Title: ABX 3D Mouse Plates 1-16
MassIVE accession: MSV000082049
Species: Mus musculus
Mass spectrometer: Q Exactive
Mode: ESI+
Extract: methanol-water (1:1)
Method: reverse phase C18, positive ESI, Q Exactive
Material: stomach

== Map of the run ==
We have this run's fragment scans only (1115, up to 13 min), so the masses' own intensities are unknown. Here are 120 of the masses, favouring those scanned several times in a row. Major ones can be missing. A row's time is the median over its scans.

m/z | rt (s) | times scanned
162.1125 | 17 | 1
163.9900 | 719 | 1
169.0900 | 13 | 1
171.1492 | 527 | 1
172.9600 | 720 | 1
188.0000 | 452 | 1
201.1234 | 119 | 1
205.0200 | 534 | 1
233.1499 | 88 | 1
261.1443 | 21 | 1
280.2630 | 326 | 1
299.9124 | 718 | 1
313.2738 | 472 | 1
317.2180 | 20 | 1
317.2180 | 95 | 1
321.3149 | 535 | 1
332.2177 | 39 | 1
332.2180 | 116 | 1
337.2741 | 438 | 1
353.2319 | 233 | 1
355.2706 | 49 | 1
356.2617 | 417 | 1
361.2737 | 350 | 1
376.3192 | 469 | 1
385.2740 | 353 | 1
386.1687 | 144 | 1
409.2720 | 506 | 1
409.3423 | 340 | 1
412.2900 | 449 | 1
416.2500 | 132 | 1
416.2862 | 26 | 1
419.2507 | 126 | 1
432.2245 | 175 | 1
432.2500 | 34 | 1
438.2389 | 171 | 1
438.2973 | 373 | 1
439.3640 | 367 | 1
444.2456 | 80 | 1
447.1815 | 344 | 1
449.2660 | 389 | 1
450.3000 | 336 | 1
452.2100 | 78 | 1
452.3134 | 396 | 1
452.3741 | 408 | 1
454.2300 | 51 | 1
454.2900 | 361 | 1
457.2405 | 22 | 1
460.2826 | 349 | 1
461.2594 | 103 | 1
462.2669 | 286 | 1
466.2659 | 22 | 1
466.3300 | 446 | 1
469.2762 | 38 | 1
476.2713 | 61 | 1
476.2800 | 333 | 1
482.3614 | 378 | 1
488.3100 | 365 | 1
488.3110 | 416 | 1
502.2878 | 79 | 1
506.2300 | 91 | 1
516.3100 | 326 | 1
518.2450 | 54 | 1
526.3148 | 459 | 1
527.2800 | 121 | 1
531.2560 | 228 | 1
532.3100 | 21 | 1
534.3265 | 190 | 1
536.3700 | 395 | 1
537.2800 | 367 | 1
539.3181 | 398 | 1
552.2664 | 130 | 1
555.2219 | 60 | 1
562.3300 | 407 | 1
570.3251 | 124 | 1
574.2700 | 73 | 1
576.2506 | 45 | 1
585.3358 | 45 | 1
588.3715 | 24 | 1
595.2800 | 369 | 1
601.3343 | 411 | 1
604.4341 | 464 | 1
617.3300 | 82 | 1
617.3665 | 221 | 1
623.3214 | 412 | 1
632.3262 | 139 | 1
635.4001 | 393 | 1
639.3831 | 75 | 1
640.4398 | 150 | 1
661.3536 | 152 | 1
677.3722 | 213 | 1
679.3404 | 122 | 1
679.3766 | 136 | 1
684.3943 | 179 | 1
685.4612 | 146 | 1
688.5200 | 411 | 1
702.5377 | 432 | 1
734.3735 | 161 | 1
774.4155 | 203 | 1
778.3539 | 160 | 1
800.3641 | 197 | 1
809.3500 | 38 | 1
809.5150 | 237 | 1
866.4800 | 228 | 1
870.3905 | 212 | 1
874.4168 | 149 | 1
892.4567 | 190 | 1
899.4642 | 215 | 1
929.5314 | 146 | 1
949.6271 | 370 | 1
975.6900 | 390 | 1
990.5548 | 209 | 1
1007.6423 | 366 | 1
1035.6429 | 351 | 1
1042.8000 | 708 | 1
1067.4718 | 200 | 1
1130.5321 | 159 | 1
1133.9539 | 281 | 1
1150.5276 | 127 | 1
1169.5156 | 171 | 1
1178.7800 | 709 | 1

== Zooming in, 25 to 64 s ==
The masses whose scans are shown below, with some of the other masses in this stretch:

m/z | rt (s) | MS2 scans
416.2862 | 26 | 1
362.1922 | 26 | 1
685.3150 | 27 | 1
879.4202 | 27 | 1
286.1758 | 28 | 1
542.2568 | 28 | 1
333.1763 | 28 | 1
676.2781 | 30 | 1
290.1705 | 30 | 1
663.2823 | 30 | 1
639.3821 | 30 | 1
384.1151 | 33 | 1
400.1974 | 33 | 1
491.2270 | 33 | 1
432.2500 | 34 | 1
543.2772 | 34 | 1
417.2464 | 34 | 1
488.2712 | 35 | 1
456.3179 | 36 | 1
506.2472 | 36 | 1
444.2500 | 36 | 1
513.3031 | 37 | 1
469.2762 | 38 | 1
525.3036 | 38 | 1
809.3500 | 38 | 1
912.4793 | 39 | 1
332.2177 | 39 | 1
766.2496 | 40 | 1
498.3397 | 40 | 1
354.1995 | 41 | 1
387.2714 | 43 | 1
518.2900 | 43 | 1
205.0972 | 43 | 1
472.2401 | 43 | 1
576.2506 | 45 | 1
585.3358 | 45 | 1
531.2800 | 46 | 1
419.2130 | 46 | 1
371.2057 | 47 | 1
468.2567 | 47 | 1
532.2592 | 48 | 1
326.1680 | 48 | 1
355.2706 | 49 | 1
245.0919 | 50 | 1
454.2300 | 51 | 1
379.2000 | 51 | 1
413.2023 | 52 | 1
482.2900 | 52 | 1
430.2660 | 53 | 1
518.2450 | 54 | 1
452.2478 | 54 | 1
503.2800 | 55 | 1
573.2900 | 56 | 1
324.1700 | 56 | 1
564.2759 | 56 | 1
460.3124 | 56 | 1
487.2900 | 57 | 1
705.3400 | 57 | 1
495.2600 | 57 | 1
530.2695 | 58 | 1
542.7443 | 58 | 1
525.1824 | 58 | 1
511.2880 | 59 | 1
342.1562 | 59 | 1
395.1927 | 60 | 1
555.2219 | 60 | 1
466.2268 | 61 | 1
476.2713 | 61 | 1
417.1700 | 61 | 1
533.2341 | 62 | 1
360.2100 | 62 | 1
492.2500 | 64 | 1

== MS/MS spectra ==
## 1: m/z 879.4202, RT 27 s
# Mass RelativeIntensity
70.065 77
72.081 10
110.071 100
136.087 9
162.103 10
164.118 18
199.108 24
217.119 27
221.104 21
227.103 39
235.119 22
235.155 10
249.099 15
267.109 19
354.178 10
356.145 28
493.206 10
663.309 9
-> Ion C38H59N10O14+, likely [M+H]+ of C38H58N10O14; structure open.
Fragment ions: 70.065 C4H8N+; 72.081 C4H10N+; 110.071 C5H8N3+; 136.087 C7H10N3+; 162.103 C9H12N3+; 164.118 C9H14N3+; 199.108 C9H15N2O3+; 217.119 C9H17N2O4+; 221.104 C10H13N4O2+; 227.103 C10H15N2O4+; 235.119 C11H15N4O2+; 249.099 C11H13N4O3+
Chance of each structure for C38H58N10O14 [M+H]+: CC(NC(=O)C(N)C(C)C)C(=O)N1CCCC1C(=O)NC(CCC(=O)O)C(=O)NC(CCC(=O)O)C(=O)NC(Cc1cnc[nH]1)C(=O)N1CCCC1C(=O)NC(C(=O)O)C(C)O, p=0.22; none of these, p=0.78

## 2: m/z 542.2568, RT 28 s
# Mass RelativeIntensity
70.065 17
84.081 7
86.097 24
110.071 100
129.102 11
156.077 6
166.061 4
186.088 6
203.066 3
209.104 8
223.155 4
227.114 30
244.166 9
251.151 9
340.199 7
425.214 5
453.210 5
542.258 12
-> Fragments with one fitting formula: 156.077 C6H10N3O2+, 110.071 C5H8N3+, 86.097 C5H12N+, 84.081 C5H10N+, 70.065 C4H8N+. Commonly read as 110.071 (histidine immonium), 86.097 (leucine or isoleucine immonium), 70.065 (proline immonium), though other structures fit. No confident formula. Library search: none.

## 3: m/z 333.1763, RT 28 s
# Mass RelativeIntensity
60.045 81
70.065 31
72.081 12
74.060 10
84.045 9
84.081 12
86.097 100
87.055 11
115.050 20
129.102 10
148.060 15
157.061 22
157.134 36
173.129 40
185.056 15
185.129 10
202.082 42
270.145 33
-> Tentatively Leu-Asn-Ser, CC(C)CC(N)C(=O)NC(CC(N)=O)C(=O)NC(CO)C(=O)O or a related isomer (C13H24N4O6, [M+H]+).
Fragment ions: 60.045 C2H6NO+; 70.065 C4H8N+; 72.081 C4H10N+; 74.060 C3H8NO+; 84.045 C4H6NO+; 84.081 C5H10N+; 86.097 C5H12N+; 87.055 C3H7N2O+; 115.050 C4H7N2O2+; 148.060 C5H10NO4+; 157.061 C6H9N2O3+; 157.134 C8H17N2O+; 173.129 C8H17N2O2+; 185.056 C7H9N2O4+; 185.129 C9H17N2O2+; 202.082 C7H12N3O4+; 270.145 C12H20N3O4+

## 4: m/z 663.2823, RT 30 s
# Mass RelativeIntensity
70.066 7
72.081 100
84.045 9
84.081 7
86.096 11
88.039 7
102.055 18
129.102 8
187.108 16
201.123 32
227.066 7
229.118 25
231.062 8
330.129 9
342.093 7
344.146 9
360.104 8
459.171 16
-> Fragments with one fitting formula: 102.055 C4H8NO2+, 88.039 C3H6NO2+, 86.096 C5H12N+, 84.081 C5H10N+, 84.045 C4H6NO+, 72.081 C4H10N+, 70.066 C4H8N+. Ranked ion formulas (unconfirmed): C25H47N2O18+, score 0.27. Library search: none.

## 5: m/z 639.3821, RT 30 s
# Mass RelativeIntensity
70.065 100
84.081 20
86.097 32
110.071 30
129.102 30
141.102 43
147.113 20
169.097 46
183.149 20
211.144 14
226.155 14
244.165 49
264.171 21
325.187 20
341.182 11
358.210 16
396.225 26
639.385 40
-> Tentatively CC(C)CC(NC(=O)C1CCCN1C(=O)C(C)N)C(=O)NC(CC(N)=O)C(=O)N1CCCC1C(=O)NC(CCCCN)C(=O)O or a related isomer (C29H50N8O8, [M+H]+). Class: Peptidomimetics.
Fragment ions: 70.065 C4H8N+; 84.081 C5H10N+; 86.097 C5H12N+; 110.071 C5H8N3+; 141.102 C7H13N2O+; 147.113 C6H15N2O2+; 169.097 C8H13N2O2+; 183.149 C10H19N2O+; 211.144 C11H19N2O2+; 226.155 C11H20N3O2+; 244.165 C11H22N3O3+; 264.171 C14H22N3O2+; 358.210 C15H28N5O5+; 396.225 C18H30N5O5+; 639.385 precursor
Chance of each structure for C29H50N8O8 [M+H]+: CC(C)CC(NC(=O)C1CCCN1C(=O)C(C)N)C(=O)NC(CC(N)=O)C(=O)N1CCCC1C(=O)NC(CCCCN)C(=O)O, p=0.18; none of these, p=0.82

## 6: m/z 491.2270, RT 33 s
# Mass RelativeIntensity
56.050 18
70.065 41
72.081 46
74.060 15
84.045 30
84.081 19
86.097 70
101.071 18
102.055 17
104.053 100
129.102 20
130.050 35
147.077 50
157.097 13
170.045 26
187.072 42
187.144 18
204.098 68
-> Ion C19H35N6O7S+, likely [M+H]+ of C19H34N6O7S; structure open. Class: Polypeptides.
Fragment ions: 56.050 C3H6N+; 70.065 C4H8N+; 72.081 C4H10N+; 74.060 C3H8NO+; 84.045 C4H6NO+; 84.081 C5H10N+; 86.097 C5H12N+; 101.071 C4H9N2O+; 102.055 C4H8NO2+; 104.053 C4H10NS+; 130.050 C5H8NO3+; 147.077 C5H11N2O3+; 157.097 C7H13N2O2+; 170.045 C7H8NO4+; 187.072 C7H11N2O4+; 187.144 C9H19N2O2+; 204.098 C7H14N3O4+
Chance of each structure for C19H34N6O7S [M+H]+: CSCCC(NC(=O)CNC(=O)C(N)C(C)C)C(=O)NCC(=O)NC(CCC(N)=O)C(=O)O, p=0.12; CSCCC(NC(=O)C(NC(=O)CN)C(C)C)C(=O)NCC(=O)NC(CCC(N)=O)C(=O)O (in silico), p=0.07; none of these, p=0.81

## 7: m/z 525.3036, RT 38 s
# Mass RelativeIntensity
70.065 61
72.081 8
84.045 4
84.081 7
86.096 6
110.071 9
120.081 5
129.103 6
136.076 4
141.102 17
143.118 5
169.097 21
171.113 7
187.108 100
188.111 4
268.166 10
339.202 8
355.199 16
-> Ion C24H41N6O7+, likely [M+H]+ of C24H40N6O7; structure open. Class: Polypeptides.
Fragment ions: 70.065 C4H8N+; 72.081 C4H10N+; 84.081 C5H10N+; 86.096 C5H12N+; 110.071 C5H8N3+; 120.081 C8H10N+; 136.076 C8H10NO+; 141.102 C7H13N2O+; 143.118 C7H15N2O+; 169.097 C8H13N2O2+; 171.113 C8H15N2O2+; 187.108 C8H15N2O3+; 268.166 C13H22N3O3+; 339.202 C16H27N4O4+; 355.199 C16H27N4O5+

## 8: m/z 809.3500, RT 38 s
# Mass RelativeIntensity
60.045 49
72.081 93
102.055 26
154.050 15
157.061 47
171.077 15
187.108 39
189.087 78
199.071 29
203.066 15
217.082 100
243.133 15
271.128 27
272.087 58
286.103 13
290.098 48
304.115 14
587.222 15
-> Fragments with one fitting formula: 157.061 C6H9N2O3+, 154.050 C7H8NO3+, 102.055 C4H8NO2+, 72.081 C4H10N+, 60.045 C2H6NO+. No confident formula. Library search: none.

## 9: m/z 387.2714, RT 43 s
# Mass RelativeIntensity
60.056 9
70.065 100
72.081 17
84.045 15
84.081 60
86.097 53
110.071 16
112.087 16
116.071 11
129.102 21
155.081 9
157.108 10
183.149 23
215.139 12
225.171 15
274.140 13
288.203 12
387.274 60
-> Ion C17H35N6O4+, likely [M+H]+ of C17H34N6O4; structure open. Class: Polypeptides.
Fragment ions: 70.065 C4H8N+; 72.081 C4H10N+; 84.045 C4H6NO+; 84.081 C5H10N+; 86.097 C5H12N+; 110.071 C5H8N3+; 112.087 C5H10N3+; 116.071 C5H10NO2+; 155.081 C7H11N2O2+; 157.108 C6H13N4O+; 183.149 C10H19N2O+; 215.139 C10H19N2O3+; 225.171 C11H21N4O+; 274.140 C9H18N6O4+•; 288.203 C12H26N5O3+; 387.274 precursor

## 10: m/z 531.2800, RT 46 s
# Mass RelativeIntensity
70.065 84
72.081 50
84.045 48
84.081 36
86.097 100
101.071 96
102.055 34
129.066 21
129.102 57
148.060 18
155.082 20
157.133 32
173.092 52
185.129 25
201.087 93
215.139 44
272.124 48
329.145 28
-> Ion C22H39N6O9+, likely [M+H]+ of C22H38N6O9; structure open. Class: Carboxylic acids and derivatives.
Fragment ions: 70.065 C4H8N+; 72.081 C4H10N+; 84.045 C4H6NO+; 84.081 C5H10N+; 86.097 C5H12N+; 101.071 C4H9N2O+; 102.055 C4H8NO2+; 129.066 C5H9N2O2+; 148.060 C5H10NO4+; 155.082 C7H11N2O2+; 157.133 C8H17N2O+; 173.092 C7H13N2O3+; 185.129 C9H17N2O2+; 201.087 C8H13N2O4+; 215.139 C10H19N2O3+; 272.124 C11H18N3O5+; 329.145 C13H21N4O6+

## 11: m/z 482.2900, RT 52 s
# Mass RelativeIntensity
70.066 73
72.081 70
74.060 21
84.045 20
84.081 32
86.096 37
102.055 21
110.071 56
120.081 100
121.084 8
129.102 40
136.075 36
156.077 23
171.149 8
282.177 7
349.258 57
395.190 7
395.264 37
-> Fragments with one fitting formula: 156.077 C6H10N3O2+, 120.081 C8H10N+, 110.071 C5H8N3+, 102.055 C4H8NO2+, 86.096 C5H12N+, 84.081 C5H10N+, 84.045 C4H6NO+, 74.060 C3H8NO+, 72.081 C4H10N+, 70.066 C4H8N+. Commonly read as 120.081 (phenylalanine immonium), 110.071 (histidine immonium), 86.096 (leucine or isoleucine immonium), though other structures fit. No confident formula. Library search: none.

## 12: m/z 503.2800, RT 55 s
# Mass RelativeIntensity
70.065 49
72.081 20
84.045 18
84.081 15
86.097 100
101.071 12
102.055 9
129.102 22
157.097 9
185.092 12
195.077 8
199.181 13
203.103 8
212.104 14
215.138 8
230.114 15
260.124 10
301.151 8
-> Ion formula probably C21H39N6O8+. This ion alone may not settle the call.
Fragment ions: 70.065 C4H8N+; 72.081 C4H10N+; 84.045 C4H6NO+; 84.081 C5H10N+; 86.097 C5H12N+; 101.071 C4H9N2O+; 102.055 C4H8NO2+; 157.097 C7H13N2O2+; 185.092 C8H13N2O3+; 195.077 C9H11N2O3+; 199.181 C11H23N2O+; 203.103 C8H15N2O4+; 212.104 C9H14N3O3+; 215.138 C10H19N2O3+; 230.114 C9H16N3O4+; 260.124 C10H18N3O5+; 301.151 C12H21N4O5+

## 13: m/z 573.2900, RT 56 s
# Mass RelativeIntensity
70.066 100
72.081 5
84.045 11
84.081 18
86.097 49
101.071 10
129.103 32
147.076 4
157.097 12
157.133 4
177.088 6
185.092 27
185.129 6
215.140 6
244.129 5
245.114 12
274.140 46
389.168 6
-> Fragments with one fitting formula: 157.097 C7H13N2O2+, 101.071 C4H9N2O+, 86.097 C5H12N+, 84.081 C5H10N+, 84.045 C4H6NO+, 70.066 C4H8N+. Commonly read as 86.097 (leucine or isoleucine immonium), 84.081 (lysine or pipecolate immonium), 70.066 (proline immonium), though other structures fit. No confident formula. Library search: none.

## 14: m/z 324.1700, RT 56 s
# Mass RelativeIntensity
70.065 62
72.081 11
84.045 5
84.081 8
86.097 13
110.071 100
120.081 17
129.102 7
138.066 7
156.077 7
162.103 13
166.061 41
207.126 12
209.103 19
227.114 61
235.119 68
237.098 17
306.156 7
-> Fragments with one fitting formula: 138.066 C6H8N3O+, 120.081 C8H10N+, 110.071 C5H8N3+, 86.097 C5H12N+, 84.081 C5H10N+, 72.081 C4H10N+, 70.065 C4H8N+. Commonly read as 120.081 (phenylalanine immonium), 110.071 (histidine immonium), 70.065 (proline immonium), though other structures fit. No confident formula. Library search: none.

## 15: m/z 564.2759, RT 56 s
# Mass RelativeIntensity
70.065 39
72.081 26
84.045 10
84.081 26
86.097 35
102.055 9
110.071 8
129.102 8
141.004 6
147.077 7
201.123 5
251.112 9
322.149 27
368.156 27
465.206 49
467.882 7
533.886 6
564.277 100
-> Fragments with one fitting formula: 110.071 C5H8N3+, 102.055 C4H8NO2+, 86.097 C5H12N+, 84.081 C5H10N+, 84.045 C4H6NO+, 72.081 C4H10N+, 70.065 C4H8N+. Commonly read as 110.071 (histidine immonium), 86.097 (leucine or isoleucine immonium), 84.081 (lysine or pipecolate immonium), though other structures fit. Ranked ion formulas (unconfirmed): C24H42N3O12+, score 0.42. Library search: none.

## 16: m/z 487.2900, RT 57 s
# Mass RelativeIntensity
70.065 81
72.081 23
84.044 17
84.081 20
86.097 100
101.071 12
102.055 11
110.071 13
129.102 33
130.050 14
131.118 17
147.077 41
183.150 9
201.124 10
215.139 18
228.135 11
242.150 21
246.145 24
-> Fragments with one fitting formula: 147.077 C5H11N2O3+, 131.118 C6H15N2O+, 130.050 C5H8NO3+, 110.071 C5H8N3+, 102.055 C4H8NO2+, 101.071 C4H9N2O+, 86.097 C5H12N+, 84.081 C5H10N+, 84.044 C4H6NO+, 72.081 C4H10N+, 70.065 C4H8N+. Commonly read as 86.097 (leucine or isoleucine immonium), 84.081 (lysine or pipecolate immonium), 84.044 (glutamate or glutamine fragment), though other structures fit. No confident formula. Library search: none.

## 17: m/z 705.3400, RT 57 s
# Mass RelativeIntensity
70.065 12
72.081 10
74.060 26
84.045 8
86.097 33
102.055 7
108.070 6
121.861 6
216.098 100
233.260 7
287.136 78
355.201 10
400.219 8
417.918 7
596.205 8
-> Fragments with one fitting formula: 102.055 C4H8NO2+, 86.097 C5H12N+, 84.045 C4H6NO+, 74.060 C3H8NO+, 72.081 C4H10N+, 70.065 C4H8N+. Commonly read as 86.097 (leucine or isoleucine immonium), though other structures fit. No confident formula. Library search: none.

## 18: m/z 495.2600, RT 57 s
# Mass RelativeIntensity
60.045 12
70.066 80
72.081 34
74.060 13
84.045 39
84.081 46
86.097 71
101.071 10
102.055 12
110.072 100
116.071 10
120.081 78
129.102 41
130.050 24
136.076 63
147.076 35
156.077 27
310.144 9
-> Fragments with one fitting formula: 156.077 C6H10N3O2+, 147.076 C5H11N2O3+, 136.076 C8H10NO+, 130.050 C5H8NO3+, 120.081 C8H10N+, 116.071 C5H10NO2+, 102.055 C4H8NO2+, 101.071 C4H9N2O+, 86.097 C5H12N+, 84.081 C5H10N+, 84.045 C4H6NO+, 74.060 C3H8NO+, 72.081 C4H10N+, 70.066 C4H8N+, 60.045 C2H6NO+. Commonly read as 136.076 (tyrosine immonium), 120.081 (phenylalanine immonium), 86.097 (leucine or isoleucine immonium), though other structures fit. Ranked ion formulas (unconfirmed): C27H35N4O5+, score 0.14. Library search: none.

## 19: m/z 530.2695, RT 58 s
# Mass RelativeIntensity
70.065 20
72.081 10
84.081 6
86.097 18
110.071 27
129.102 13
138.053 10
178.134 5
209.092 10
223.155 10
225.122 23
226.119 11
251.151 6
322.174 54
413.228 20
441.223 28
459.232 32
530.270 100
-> Ion C23H37N7NaO6+, likely [M+Na]+ of C23H37N7O6; structure open.
Fragment ions: 70.065 C4H8N+; 72.081 C4H10N+; 84.081 C5H10N+; 86.097 C5H12N+; 110.071 C5H8N3+; 178.134 C10H16N3+; 209.092 C10H13N2O3+; 225.122 C9H18N2NaO3+; 226.119 C10H16N3O3+; 413.228 C19H30N6NaO3+; 459.232 C20H32N6NaO5+; 530.270 precursor
Chance of each structure for C23H37N7O6 [M+Na]+: CC(C)CC(NC(=O)C(C)N)C(=O)N1CCCC1C(=O)NC(Cc1c[nH]cn1)C(=O)NC(C)C(=O)O, p=0.07; CCC(C)C(N)C(=O)NC(C)C(=O)N1CCCC1C(=O)NC(Cc1cnc[nH]1)C(=O)NC(C)C(=O)O (in silico), p=0.04; CCC(C)C(NC(=O)C1CCCN1C(=O)C(C)NC(=O)C(N)Cc1cnc[nH]1)C(=O)NC(C)C(=O)O (in silico), p=0.03; none of these, p=0.86

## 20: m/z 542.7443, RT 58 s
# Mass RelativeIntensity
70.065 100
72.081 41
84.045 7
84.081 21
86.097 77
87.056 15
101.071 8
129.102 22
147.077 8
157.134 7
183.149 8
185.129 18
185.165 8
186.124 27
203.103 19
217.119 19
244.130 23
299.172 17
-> Fragments with one fitting formula: 157.134 C8H17N2O+, 101.071 C4H9N2O+, 87.056 C3H7N2O+, 86.097 C5H12N+, 84.081 C5H10N+, 84.045 C4H6NO+, 72.081 C4H10N+, 70.065 C4H8N+. Commonly read as 86.097 (leucine or isoleucine immonium), 84.081 (lysine or pipecolate immonium), 70.065 (proline immonium), though other structures fit. No confident formula. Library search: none.

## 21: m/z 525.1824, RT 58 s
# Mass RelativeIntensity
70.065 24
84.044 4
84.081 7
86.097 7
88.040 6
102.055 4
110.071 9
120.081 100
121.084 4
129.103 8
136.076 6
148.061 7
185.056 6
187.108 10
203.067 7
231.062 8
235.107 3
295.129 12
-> Fragments with one fitting formula: 136.076 C8H10NO+, 120.081 C8H10N+, 110.071 C5H8N3+, 88.040 C3H6NO2+, 86.097 C5H12N+, 84.081 C5H10N+, 70.065 C4H8N+. Commonly read as 120.081 (phenylalanine immonium), 70.065 (proline immonium), though other structures fit. No confident formula. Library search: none.

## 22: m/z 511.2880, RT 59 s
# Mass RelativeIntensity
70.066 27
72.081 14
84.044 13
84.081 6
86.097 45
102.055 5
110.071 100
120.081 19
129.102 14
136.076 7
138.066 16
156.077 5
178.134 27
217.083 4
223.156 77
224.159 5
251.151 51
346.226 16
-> Fragments with one fitting formula: 138.066 C6H8N3O+, 136.076 C8H10NO+, 120.081 C8H10N+, 110.071 C5H8N3+, 86.097 C5H12N+, 84.081 C5H10N+, 84.044 C4H6NO+, 72.081 C4H10N+, 70.066 C4H8N+. Commonly read as 120.081 (phenylalanine immonium), 110.071 (histidine immonium), 86.097 (leucine or isoleucine immonium), though other structures fit. Ranked ion formulas (unconfirmed): C23H39N6O7+, score 0.15. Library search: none.

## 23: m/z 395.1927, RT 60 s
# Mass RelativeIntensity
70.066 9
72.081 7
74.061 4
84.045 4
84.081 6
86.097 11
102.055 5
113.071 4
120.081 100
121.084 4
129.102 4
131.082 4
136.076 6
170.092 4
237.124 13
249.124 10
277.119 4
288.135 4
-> Ion C18H27N4O6+, likely [M+H]+ of C18H26N4O6; structure open. A better scan would help confirm this.
Fragment ions: 70.066 C4H8N+; 72.081 C4H10N+; 84.045 C4H6NO+; 84.081 C5H10N+; 86.097 C5H12N+; 102.055 C4H8NO2+; 120.081 C8H10N+; 131.082 C5H11N2O2+; 136.076 C8H10NO+; 237.124 C12H17N2O3+; 249.124 C13H17N2O3+
Chance of each structure for C18H26N4O6 [M+H]+: Val-Asn-Tyr, CC(C)C(N)C(=O)NC(CC(N)=O)C(=O)NC(Cc1ccc(O)cc1)C(=O)O, p=0.19; none of these, p=0.81

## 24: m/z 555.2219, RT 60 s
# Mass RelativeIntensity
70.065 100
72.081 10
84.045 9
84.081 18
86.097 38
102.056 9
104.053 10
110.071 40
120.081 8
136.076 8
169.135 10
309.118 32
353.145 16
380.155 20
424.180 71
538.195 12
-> Mass differences fit NH3 to 538.195. Fragments with one fitting formula: 120.081 C8H10N+, 110.071 C5H8N3+, 102.056 C4H8NO2+, 86.097 C5H12N+, 84.081 C5H10N+, 84.045 C4H6NO+, 72.081 C4H10N+, 70.065 C4H8N+. Commonly read as 110.071 (histidine immonium), 86.097 (leucine or isoleucine immonium), 84.081 (lysine or pipecolate immonium), though other structures fit. Ranked ion formulas (unconfirmed): C31H31N4O6+, score 0.12; C23H35N6O8S+, score 0.08. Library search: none.

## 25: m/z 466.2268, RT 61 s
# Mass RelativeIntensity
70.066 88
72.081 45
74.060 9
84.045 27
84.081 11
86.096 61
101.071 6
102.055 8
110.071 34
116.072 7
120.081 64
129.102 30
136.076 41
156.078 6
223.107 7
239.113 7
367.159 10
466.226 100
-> Ion C19H33N5NaO7+, likely [M+Na]+ of C19H33N5O7; structure open. This ion alone may not settle the call.
Fragment ions: 70.066 C4H8N+; 72.081 C4H10N+; 74.060 C3H8NO+; 84.045 C4H6NO+; 84.081 C5H10N+; 86.096 C5H12N+; 101.071 C4H9N2O+; 102.055 C4H8NO2+; 110.071 C5H8N3+; 116.072 C5H10NO2+; 120.081 C8H10N+; 136.076 C8H10NO+; 156.078 C9H11NNa+; 367.159 C14H24N4NaO6+; 466.226 precursor

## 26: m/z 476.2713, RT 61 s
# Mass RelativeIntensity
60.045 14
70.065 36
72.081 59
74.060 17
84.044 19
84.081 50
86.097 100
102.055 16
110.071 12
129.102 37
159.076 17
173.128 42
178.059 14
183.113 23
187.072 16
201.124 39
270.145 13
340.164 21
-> Ion formula probably C20H38N5O8+.
Fragment ions: 60.045 C2H6NO+; 70.065 C4H8N+; 72.081 C4H10N+; 74.060 C3H8NO+; 84.044 C4H6NO+; 84.081 C5H10N+; 86.097 C5H12N+; 102.055 C4H8NO2+; 110.071 C5H8N3+; 159.076 C6H11N2O3+; 173.128 C8H17N2O2+; 183.113 C9H15N2O2+; 187.072 C7H11N2O4+; 201.124 C9H17N2O3+; 270.145 C12H20N3O4+; 340.164 C16H24N2O6+•

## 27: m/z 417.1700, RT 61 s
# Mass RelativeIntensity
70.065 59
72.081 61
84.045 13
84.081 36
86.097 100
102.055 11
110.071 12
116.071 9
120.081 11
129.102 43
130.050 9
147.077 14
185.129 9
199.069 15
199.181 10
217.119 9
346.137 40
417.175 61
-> Fragments with one fitting formula: 147.077 C5H11N2O3+, 130.050 C5H8NO3+, 120.081 C8H10N+, 116.071 C5H10NO2+, 110.071 C5H8N3+, 102.055 C4H8NO2+, 86.097 C5H12N+, 84.081 C5H10N+, 84.045 C4H6NO+, 72.081 C4H10N+, 70.065 C4H8N+. Commonly read as 86.097 (leucine or isoleucine immonium), 84.081 (lysine or pipecolate immonium), 70.065 (proline immonium), though other structures fit. No confident formula. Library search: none.

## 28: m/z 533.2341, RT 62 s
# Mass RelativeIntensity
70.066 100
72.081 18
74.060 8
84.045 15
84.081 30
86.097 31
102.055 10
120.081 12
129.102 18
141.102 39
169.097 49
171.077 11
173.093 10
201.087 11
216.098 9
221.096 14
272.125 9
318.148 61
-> Fragments with one fitting formula: 171.077 C7H11N2O3+, 169.097 C8H13N2O2+, 141.102 C7H13N2O+, 120.081 C8H10N+, 102.055 C4H8NO2+, 86.097 C5H12N+, 84.081 C5H10N+, 84.045 C4H6NO+, 74.060 C3H8NO+, 72.081 C4H10N+, 70.066 C4H8N+. Commonly read as 86.097 (leucine or isoleucine immonium), 84.081 (lysine or pipecolate immonium), 70.066 (proline immonium), though other structures fit. No confident formula. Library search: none.

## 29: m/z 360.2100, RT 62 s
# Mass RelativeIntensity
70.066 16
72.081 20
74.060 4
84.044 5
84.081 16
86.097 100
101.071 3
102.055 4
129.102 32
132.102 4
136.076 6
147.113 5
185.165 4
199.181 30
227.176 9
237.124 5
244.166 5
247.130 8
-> Fragments with one fitting formula: 136.076 C8H10NO+, 86.097 C5H12N+, 84.081 C5H10N+, 84.044 C4H6NO+, 72.081 C4H10N+, 70.066 C4H8N+. Commonly read as 86.097 (leucine or isoleucine immonium), 84.081 (lysine or pipecolate immonium), 70.066 (proline immonium), though other structures fit. Ranked ion formulas (unconfirmed): C20H30N3OS+, score 0.15. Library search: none.

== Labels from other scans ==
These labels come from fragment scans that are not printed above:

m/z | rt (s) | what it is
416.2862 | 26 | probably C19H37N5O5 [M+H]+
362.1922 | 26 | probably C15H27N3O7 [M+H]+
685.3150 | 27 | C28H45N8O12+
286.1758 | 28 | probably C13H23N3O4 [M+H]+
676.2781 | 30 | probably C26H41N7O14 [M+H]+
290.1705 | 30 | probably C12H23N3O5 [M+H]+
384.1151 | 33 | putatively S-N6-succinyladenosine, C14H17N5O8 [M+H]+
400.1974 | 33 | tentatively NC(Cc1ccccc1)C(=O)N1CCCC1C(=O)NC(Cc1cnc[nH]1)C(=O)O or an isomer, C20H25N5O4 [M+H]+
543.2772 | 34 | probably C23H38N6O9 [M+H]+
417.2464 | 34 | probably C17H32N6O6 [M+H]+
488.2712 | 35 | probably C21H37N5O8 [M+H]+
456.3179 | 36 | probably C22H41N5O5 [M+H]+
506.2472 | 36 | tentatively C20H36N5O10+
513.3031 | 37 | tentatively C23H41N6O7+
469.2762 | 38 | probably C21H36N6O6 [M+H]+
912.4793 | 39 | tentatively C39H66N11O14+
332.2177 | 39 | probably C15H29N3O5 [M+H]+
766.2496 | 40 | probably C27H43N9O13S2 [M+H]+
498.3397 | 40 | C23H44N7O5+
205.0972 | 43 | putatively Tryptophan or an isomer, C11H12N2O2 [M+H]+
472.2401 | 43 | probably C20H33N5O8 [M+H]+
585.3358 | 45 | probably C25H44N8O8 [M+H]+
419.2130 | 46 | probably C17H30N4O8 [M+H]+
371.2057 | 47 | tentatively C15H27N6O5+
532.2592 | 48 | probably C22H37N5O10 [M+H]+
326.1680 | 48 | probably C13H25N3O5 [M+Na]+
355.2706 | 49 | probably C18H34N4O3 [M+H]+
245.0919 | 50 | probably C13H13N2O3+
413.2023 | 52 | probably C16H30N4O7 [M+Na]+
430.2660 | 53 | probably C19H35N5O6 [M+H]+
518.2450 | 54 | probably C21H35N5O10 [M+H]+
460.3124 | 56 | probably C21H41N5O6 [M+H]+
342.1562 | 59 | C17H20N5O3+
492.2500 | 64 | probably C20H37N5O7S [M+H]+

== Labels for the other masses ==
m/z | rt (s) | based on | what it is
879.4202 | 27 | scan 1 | probably C38H58N10O14 [M+H]+
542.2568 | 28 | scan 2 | no label
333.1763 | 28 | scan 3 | tentatively Leu-Asn-Ser or an isomer, C13H24N4O6 [M+H]+
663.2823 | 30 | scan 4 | no label
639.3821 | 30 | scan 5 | tentatively CC(C)CC(NC(=O)C1CCCN1C(=O)C(C)N)C(=O)NC(CC(N)=O)C(=O)N1CCCC1C(=O)NC(CCCCN)C(=O)O or an isomer, C29H50N8O8 [M+H]+
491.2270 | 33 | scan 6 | probably C19H34N6O7S [M+H]+
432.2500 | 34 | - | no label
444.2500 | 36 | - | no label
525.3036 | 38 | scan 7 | probably C24H40N6O7 [M+H]+
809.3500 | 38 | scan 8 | no label
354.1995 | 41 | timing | probably [M+Na]+ of the molecule that gives 332.2177 (C15H29N3O5)
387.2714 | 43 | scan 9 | probably C17H34N6O4 [M+H]+
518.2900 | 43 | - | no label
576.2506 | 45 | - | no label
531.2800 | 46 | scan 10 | probably C22H38N6O9 [M+H]+
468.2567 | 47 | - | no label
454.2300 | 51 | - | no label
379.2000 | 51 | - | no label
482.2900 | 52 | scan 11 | no label
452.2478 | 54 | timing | probably [M+Na]+ of the molecule that gives 430.2660 (C19H35N5O6)
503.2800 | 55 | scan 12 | tentatively C21H39N6O8+
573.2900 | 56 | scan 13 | no label
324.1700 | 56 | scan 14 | no label
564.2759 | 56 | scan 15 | no label
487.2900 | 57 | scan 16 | no label
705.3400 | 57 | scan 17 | no label
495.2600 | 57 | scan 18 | no label
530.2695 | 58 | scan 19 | probably C23H37N7O6 [M+Na]+
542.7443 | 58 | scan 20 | no label
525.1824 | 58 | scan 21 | no label
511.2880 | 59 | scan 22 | no label
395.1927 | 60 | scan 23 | probably C18H26N4O6 [M+H]+
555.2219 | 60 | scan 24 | no label
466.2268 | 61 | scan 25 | probably C19H33N5O7 [M+Na]+
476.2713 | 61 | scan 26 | tentatively C20H38N5O8+
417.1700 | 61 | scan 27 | no label
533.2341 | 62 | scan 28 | no label
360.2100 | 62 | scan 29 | no label

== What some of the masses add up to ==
- At 39 s, 2 masses probably come from one molecule, C15H29N3O5: 332.2177 [M+H]+ and 354.1995 [M+Na]+.
- At 53 s, 2 masses probably come from one molecule, C19H35N5O6: 430.2660 [M+H]+ and 452.2478 [M+Na]+.